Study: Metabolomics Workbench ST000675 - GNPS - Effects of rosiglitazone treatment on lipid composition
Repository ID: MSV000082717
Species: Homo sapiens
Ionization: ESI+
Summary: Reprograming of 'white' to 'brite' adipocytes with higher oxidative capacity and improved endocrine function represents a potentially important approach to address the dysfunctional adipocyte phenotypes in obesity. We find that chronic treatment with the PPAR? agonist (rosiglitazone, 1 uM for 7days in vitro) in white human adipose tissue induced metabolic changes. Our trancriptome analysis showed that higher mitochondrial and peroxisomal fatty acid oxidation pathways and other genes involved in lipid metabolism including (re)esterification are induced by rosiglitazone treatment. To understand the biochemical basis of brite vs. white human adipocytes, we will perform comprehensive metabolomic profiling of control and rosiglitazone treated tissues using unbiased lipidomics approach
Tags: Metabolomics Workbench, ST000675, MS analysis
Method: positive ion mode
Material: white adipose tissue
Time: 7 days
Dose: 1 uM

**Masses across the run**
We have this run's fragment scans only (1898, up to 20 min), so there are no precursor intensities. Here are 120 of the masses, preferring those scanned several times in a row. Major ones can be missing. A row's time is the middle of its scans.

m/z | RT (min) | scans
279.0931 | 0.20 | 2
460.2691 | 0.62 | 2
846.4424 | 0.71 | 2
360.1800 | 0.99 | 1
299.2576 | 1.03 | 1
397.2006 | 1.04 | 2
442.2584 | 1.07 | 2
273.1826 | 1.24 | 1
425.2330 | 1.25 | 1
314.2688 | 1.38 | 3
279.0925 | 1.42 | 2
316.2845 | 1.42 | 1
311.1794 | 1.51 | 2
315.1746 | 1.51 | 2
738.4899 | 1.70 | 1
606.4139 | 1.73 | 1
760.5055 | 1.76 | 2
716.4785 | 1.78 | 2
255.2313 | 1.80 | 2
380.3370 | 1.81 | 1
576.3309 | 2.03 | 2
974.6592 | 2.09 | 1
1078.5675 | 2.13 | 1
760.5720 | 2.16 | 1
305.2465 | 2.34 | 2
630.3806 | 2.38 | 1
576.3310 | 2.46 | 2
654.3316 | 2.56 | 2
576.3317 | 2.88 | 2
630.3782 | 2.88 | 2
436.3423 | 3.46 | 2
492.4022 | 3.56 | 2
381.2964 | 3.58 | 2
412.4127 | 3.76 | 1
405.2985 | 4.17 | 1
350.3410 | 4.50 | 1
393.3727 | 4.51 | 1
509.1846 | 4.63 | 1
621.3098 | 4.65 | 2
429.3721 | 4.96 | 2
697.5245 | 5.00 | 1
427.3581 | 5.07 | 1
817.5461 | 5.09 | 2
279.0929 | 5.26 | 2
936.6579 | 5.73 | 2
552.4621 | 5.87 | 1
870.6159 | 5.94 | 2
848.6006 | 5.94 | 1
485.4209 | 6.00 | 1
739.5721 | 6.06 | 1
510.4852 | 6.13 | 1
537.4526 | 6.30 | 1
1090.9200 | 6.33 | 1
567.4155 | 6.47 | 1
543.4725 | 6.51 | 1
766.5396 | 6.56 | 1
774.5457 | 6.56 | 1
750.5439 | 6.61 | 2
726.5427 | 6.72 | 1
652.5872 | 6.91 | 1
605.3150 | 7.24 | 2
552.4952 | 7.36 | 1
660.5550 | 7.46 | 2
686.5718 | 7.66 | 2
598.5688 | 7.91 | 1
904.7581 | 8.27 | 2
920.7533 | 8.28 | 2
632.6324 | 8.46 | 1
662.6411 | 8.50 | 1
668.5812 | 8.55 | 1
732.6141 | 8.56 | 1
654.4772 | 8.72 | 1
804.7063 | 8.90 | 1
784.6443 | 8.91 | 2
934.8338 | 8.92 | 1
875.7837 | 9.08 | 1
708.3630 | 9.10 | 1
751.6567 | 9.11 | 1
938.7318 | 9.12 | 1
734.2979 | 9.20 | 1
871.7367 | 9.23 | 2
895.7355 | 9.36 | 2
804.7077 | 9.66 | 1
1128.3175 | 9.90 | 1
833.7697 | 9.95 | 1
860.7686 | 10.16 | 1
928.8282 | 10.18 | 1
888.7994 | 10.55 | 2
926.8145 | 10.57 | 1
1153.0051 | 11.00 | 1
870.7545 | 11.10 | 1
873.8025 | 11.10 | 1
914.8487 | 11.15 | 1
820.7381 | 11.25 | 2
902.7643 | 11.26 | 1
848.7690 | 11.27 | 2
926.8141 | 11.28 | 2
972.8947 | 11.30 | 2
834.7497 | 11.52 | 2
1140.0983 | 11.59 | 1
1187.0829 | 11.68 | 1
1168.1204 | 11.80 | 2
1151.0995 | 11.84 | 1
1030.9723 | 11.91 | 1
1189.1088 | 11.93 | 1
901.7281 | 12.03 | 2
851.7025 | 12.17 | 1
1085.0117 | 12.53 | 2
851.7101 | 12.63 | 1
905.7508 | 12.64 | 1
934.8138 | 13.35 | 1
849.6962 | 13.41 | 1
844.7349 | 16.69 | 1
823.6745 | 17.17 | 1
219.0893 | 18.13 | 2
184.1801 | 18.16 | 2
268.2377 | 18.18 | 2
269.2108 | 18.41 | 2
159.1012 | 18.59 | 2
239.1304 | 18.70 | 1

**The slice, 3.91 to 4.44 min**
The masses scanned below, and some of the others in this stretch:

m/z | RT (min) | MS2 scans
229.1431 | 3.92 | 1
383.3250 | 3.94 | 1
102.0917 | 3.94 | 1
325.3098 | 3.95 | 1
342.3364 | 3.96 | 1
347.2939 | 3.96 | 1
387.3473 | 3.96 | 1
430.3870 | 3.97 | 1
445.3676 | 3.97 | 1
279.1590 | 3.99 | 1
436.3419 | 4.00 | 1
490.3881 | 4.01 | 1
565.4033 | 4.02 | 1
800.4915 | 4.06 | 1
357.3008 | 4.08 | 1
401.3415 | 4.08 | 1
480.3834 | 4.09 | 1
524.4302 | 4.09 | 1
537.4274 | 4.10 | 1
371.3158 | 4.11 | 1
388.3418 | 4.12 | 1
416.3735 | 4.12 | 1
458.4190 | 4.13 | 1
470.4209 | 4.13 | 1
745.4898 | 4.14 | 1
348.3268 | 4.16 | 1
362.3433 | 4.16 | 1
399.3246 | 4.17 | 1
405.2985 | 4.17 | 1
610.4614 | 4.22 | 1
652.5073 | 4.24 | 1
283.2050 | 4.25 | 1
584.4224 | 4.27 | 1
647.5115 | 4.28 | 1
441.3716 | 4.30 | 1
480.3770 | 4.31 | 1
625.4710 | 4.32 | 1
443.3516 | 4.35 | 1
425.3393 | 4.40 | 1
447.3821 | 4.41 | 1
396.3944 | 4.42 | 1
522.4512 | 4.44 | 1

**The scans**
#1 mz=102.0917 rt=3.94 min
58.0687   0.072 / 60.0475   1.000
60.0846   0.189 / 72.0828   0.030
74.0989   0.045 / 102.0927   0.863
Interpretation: Tentative composition C5H12NO+.

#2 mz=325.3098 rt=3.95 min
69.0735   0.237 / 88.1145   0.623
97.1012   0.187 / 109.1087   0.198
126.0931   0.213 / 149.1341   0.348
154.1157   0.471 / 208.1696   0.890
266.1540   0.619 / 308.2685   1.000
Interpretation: Tentative composition C21H41O2+. Another ion of the same compound would help confirm this.

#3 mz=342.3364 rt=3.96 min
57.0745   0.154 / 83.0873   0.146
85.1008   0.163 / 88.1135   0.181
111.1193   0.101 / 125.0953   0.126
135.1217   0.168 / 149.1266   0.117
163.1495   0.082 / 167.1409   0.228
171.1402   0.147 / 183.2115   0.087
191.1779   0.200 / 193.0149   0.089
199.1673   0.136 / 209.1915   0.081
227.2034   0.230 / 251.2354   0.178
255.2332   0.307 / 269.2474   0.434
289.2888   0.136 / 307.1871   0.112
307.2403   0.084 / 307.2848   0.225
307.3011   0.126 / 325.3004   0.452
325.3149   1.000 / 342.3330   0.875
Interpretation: Precursor loses H2O + NH3 to 307.3011. Low-mass fragments fit 85.1008 C6H13+.

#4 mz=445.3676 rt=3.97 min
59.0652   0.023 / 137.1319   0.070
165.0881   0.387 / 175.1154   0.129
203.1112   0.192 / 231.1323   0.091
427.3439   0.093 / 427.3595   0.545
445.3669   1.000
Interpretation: Ion formula C29H49O3+; adduct and structure open. This scan alone may not settle the call.

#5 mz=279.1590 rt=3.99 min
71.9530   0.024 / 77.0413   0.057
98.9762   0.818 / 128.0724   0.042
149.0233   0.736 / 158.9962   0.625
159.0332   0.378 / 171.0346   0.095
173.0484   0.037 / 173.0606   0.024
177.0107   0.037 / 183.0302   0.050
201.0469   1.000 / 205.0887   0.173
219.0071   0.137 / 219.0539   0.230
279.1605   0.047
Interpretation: Tentative composition C16H23O4+. Possibly formed in the source.

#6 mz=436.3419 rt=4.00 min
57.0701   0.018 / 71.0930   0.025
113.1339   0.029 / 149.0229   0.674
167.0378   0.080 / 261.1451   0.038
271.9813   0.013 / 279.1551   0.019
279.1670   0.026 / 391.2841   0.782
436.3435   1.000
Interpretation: Ion C26H46NO4+, likely [M+NH4]+ of C26H42O4; structure open. (p = 0.94). Class: Benzene and substituted derivatives.
Annotated peaks: 149.0229 C8H5O3+; 391.2841 C24H39O4+ loss of C2H7N; 436.3435 C26H46NO4+ precursor

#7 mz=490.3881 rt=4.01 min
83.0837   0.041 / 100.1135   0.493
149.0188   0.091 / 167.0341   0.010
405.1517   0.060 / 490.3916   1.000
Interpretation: Tentative composition C30H52NO4+. This scan alone may not settle the call.

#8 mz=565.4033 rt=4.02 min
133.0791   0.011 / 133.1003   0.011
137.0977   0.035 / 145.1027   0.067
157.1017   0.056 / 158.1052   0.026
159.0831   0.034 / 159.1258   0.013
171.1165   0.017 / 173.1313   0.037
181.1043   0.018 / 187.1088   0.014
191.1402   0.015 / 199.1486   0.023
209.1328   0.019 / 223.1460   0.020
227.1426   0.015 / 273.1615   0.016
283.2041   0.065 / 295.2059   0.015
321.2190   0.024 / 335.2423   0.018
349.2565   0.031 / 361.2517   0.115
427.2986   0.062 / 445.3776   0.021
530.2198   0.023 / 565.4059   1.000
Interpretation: Tentative composition C40H53O2+. This scan alone may not settle the call.

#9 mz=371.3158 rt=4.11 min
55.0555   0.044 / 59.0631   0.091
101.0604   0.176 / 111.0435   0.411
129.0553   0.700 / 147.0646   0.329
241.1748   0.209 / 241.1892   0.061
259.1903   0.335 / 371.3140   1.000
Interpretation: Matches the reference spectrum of Di(2-ethylhexyl) adipate. Formula C22H42O4, ion [M+H]+, structure C(OC(=O)CCCCC(=O)OCC(CC)CCCC)C(CC)CCCC. (Fatty Acyls).
Annotated peaks: 101.0604 C5H9O2+; 111.0435 C6H7O2+; 129.0553 C6H9O3+; 147.0646 C6H11O4+; 259.1903 C14H27O4+ (*OC(=O)CCCCC(=O)OCC(CC)CCCC); 371.3140 C22H43O4+ precursor

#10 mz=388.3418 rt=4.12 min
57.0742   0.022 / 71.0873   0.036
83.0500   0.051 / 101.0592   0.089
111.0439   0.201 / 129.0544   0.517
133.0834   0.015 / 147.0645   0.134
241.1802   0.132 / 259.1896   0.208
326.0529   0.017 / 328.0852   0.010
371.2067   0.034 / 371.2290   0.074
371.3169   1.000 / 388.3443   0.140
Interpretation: Comes out with scan 9, and together they fit one molecule, C22H42O4, as [M+H]+ there and [M+NH4]+ here. The ion is then C22H46NO4+.
Annotated peaks: 83.0500 C5H7O+; 101.0592 C5H9O2+; 111.0439 C6H7O2+; 129.0544 C6H9O3+; 147.0645 C6H11O4+; 259.1896 C14H27O4+; 371.3169 C22H43O4+ loss of NH3; 388.3443 C22H46NO4+ precursor

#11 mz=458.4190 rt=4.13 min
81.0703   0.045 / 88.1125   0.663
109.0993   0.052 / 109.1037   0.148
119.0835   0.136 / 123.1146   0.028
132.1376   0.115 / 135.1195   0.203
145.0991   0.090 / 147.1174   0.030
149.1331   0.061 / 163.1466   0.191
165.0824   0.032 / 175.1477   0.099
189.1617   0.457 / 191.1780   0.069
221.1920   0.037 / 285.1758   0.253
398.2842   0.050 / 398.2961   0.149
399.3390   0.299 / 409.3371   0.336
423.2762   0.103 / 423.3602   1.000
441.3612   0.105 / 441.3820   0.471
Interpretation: Low-mass fragments fit 149.1331 C11H17+, 132.1376 C7H18NO+, 88.1125 C5H14N+.

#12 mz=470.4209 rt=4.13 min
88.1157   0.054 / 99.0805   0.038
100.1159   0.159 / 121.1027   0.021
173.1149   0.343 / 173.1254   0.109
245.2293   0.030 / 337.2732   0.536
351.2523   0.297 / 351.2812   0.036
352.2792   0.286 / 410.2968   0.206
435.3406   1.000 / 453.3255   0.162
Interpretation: Tentative composition C28H56NO4+. The call may need more than this one scan. Some main peaks are unassigned, so the spectrum may be mixed.

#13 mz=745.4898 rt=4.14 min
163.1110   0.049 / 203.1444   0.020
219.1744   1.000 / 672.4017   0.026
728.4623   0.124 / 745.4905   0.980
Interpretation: Tentatively CC(C)(C)c1cc(Cn2c(=O)n(Cc3cc(C(C)(C)C)c(O)c(C(C)(C)C)c3)c(=O)n(Cc3cc(C(C)(C)C)c(O)c(C(C)(C)C)c3)c2=O)ccc1O (C44H61N3O6, [M+NH4]+). (p = 0.67). Class: Benzene and substituted derivatives.
Annotated peaks: 163.1110 C11H15O+; 219.1744 C15H23O+; 728.4623 C44H62N3O6+ loss of NH3; 745.4905 C44H65N4O6+ precursor
Possible structures for C44H61N3O6 [M+NH4]+ (probability): CC(C)(C)c1cc(Cn2c(=O)n(Cc3cc(C(C)(C)C)c(O)c(C(C)(C)C)c3)c(=O)n(Cc3cc(C(C)(C)C)c(O)c(C(C)(C)C)c3)c2=O)ccc1O, p=0.67; not listed, p=0.33

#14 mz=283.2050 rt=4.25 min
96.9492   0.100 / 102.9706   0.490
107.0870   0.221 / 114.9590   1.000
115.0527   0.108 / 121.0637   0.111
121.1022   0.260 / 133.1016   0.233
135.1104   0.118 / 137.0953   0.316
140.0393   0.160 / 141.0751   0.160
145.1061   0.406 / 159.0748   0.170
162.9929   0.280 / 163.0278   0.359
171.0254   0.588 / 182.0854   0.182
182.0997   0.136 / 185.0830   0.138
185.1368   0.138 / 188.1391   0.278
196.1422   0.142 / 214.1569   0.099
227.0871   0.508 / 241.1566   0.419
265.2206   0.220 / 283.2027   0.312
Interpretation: Tentative composition C20H27O+. Some main peaks are unassigned, so the spectrum may be mixed.

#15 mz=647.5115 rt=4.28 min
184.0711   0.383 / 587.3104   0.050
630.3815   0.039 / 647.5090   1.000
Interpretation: Ion formula C35H72N2O6P+; adduct and structure open. This scan alone may not settle the call.

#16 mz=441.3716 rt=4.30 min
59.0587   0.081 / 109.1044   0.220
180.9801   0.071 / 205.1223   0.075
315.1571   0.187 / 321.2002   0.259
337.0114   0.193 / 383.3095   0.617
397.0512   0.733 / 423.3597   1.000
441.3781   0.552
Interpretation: Tentative composition C30H49O2+.

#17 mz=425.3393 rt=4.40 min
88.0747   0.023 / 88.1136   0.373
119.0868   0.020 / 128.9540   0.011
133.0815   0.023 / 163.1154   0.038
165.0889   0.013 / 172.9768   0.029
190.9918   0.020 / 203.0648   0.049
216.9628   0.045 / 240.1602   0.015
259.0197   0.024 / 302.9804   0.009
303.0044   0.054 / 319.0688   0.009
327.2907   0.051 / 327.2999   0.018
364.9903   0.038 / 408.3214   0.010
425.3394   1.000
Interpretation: Tentative composition C29H45O2+. Another ion of the same compound would help confirm this.

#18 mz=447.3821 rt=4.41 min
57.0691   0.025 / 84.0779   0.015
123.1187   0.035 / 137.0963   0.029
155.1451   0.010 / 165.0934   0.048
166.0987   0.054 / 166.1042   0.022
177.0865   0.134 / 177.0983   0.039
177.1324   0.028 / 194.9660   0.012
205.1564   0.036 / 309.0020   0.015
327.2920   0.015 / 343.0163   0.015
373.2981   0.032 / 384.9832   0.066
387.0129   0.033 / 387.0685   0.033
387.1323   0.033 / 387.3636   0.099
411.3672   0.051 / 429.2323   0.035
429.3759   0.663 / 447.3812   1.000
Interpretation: Precursor loses C2H4O2 to 387.3636. Tentative formulas, best first: C29H51O3+, score 0.40.

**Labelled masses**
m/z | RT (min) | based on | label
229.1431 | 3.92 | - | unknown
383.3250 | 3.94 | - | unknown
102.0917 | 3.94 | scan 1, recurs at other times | tentatively C5H12NO+ (perhaps background, or a peak's tail)
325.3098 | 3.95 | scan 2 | tentatively C21H41O2+
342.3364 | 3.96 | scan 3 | unknown
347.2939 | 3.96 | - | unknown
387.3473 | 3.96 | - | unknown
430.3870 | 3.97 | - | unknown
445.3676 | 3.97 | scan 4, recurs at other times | probably C29H49O3+ (perhaps background, or a peak's tail)
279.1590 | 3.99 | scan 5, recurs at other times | tentatively C16H23O4+ (perhaps background, or a peak's tail)
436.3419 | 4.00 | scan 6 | probably C26H42O4 [M+NH4]+
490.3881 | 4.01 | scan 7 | tentatively C30H52NO4+
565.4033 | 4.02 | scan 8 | tentatively C40H53O2+
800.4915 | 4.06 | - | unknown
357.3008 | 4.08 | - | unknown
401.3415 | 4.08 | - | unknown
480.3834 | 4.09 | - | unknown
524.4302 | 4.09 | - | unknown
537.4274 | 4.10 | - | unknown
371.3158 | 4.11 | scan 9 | putatively Di(2-ethylhexyl) adipate, C22H42O4 [M+H]+, usually a lab contaminant
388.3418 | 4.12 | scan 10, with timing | probably [M+NH4]+ of the molecule that gives 371.3158 (putatively Di(2-ethylhexyl) adipate), usually a lab contaminant
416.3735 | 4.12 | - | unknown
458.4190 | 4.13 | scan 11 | unknown
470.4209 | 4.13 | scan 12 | tentatively C28H56NO4+ (the spectrum may be mixed)
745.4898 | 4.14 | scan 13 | tentatively CC(C)(C)c1cc(Cn2c(=O)n(Cc3cc(C(C)(C)C)c(O)c(C(C)(C)C)c3)c(=O)n(Cc3cc(C(C)(C)C)c(O)c(C(C)(C)C)c3)c2=O)ccc1O, C44H61N3O6 [M+NH4]+, usually a lab contaminant
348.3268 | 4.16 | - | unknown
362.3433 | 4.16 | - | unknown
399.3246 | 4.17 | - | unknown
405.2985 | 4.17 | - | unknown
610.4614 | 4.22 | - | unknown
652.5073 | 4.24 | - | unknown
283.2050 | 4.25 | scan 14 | tentatively C20H27O+ (the spectrum may be mixed)
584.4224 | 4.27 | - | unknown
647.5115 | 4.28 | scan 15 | probably C35H72N2O6P+
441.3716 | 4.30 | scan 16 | tentatively C30H49O2+
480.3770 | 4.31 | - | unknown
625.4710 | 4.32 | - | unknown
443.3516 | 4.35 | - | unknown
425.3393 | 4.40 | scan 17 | tentatively C29H45O2+
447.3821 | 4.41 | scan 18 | unknown
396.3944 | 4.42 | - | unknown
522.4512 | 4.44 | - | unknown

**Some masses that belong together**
- At 4.11 min, 2 masses probably come from one molecule, putatively Di(2-ethylhexyl) adipate (C22H42O4), usually a lab contaminant: 371.3158 [M+H]+ and 388.3418 [M+NH4]+.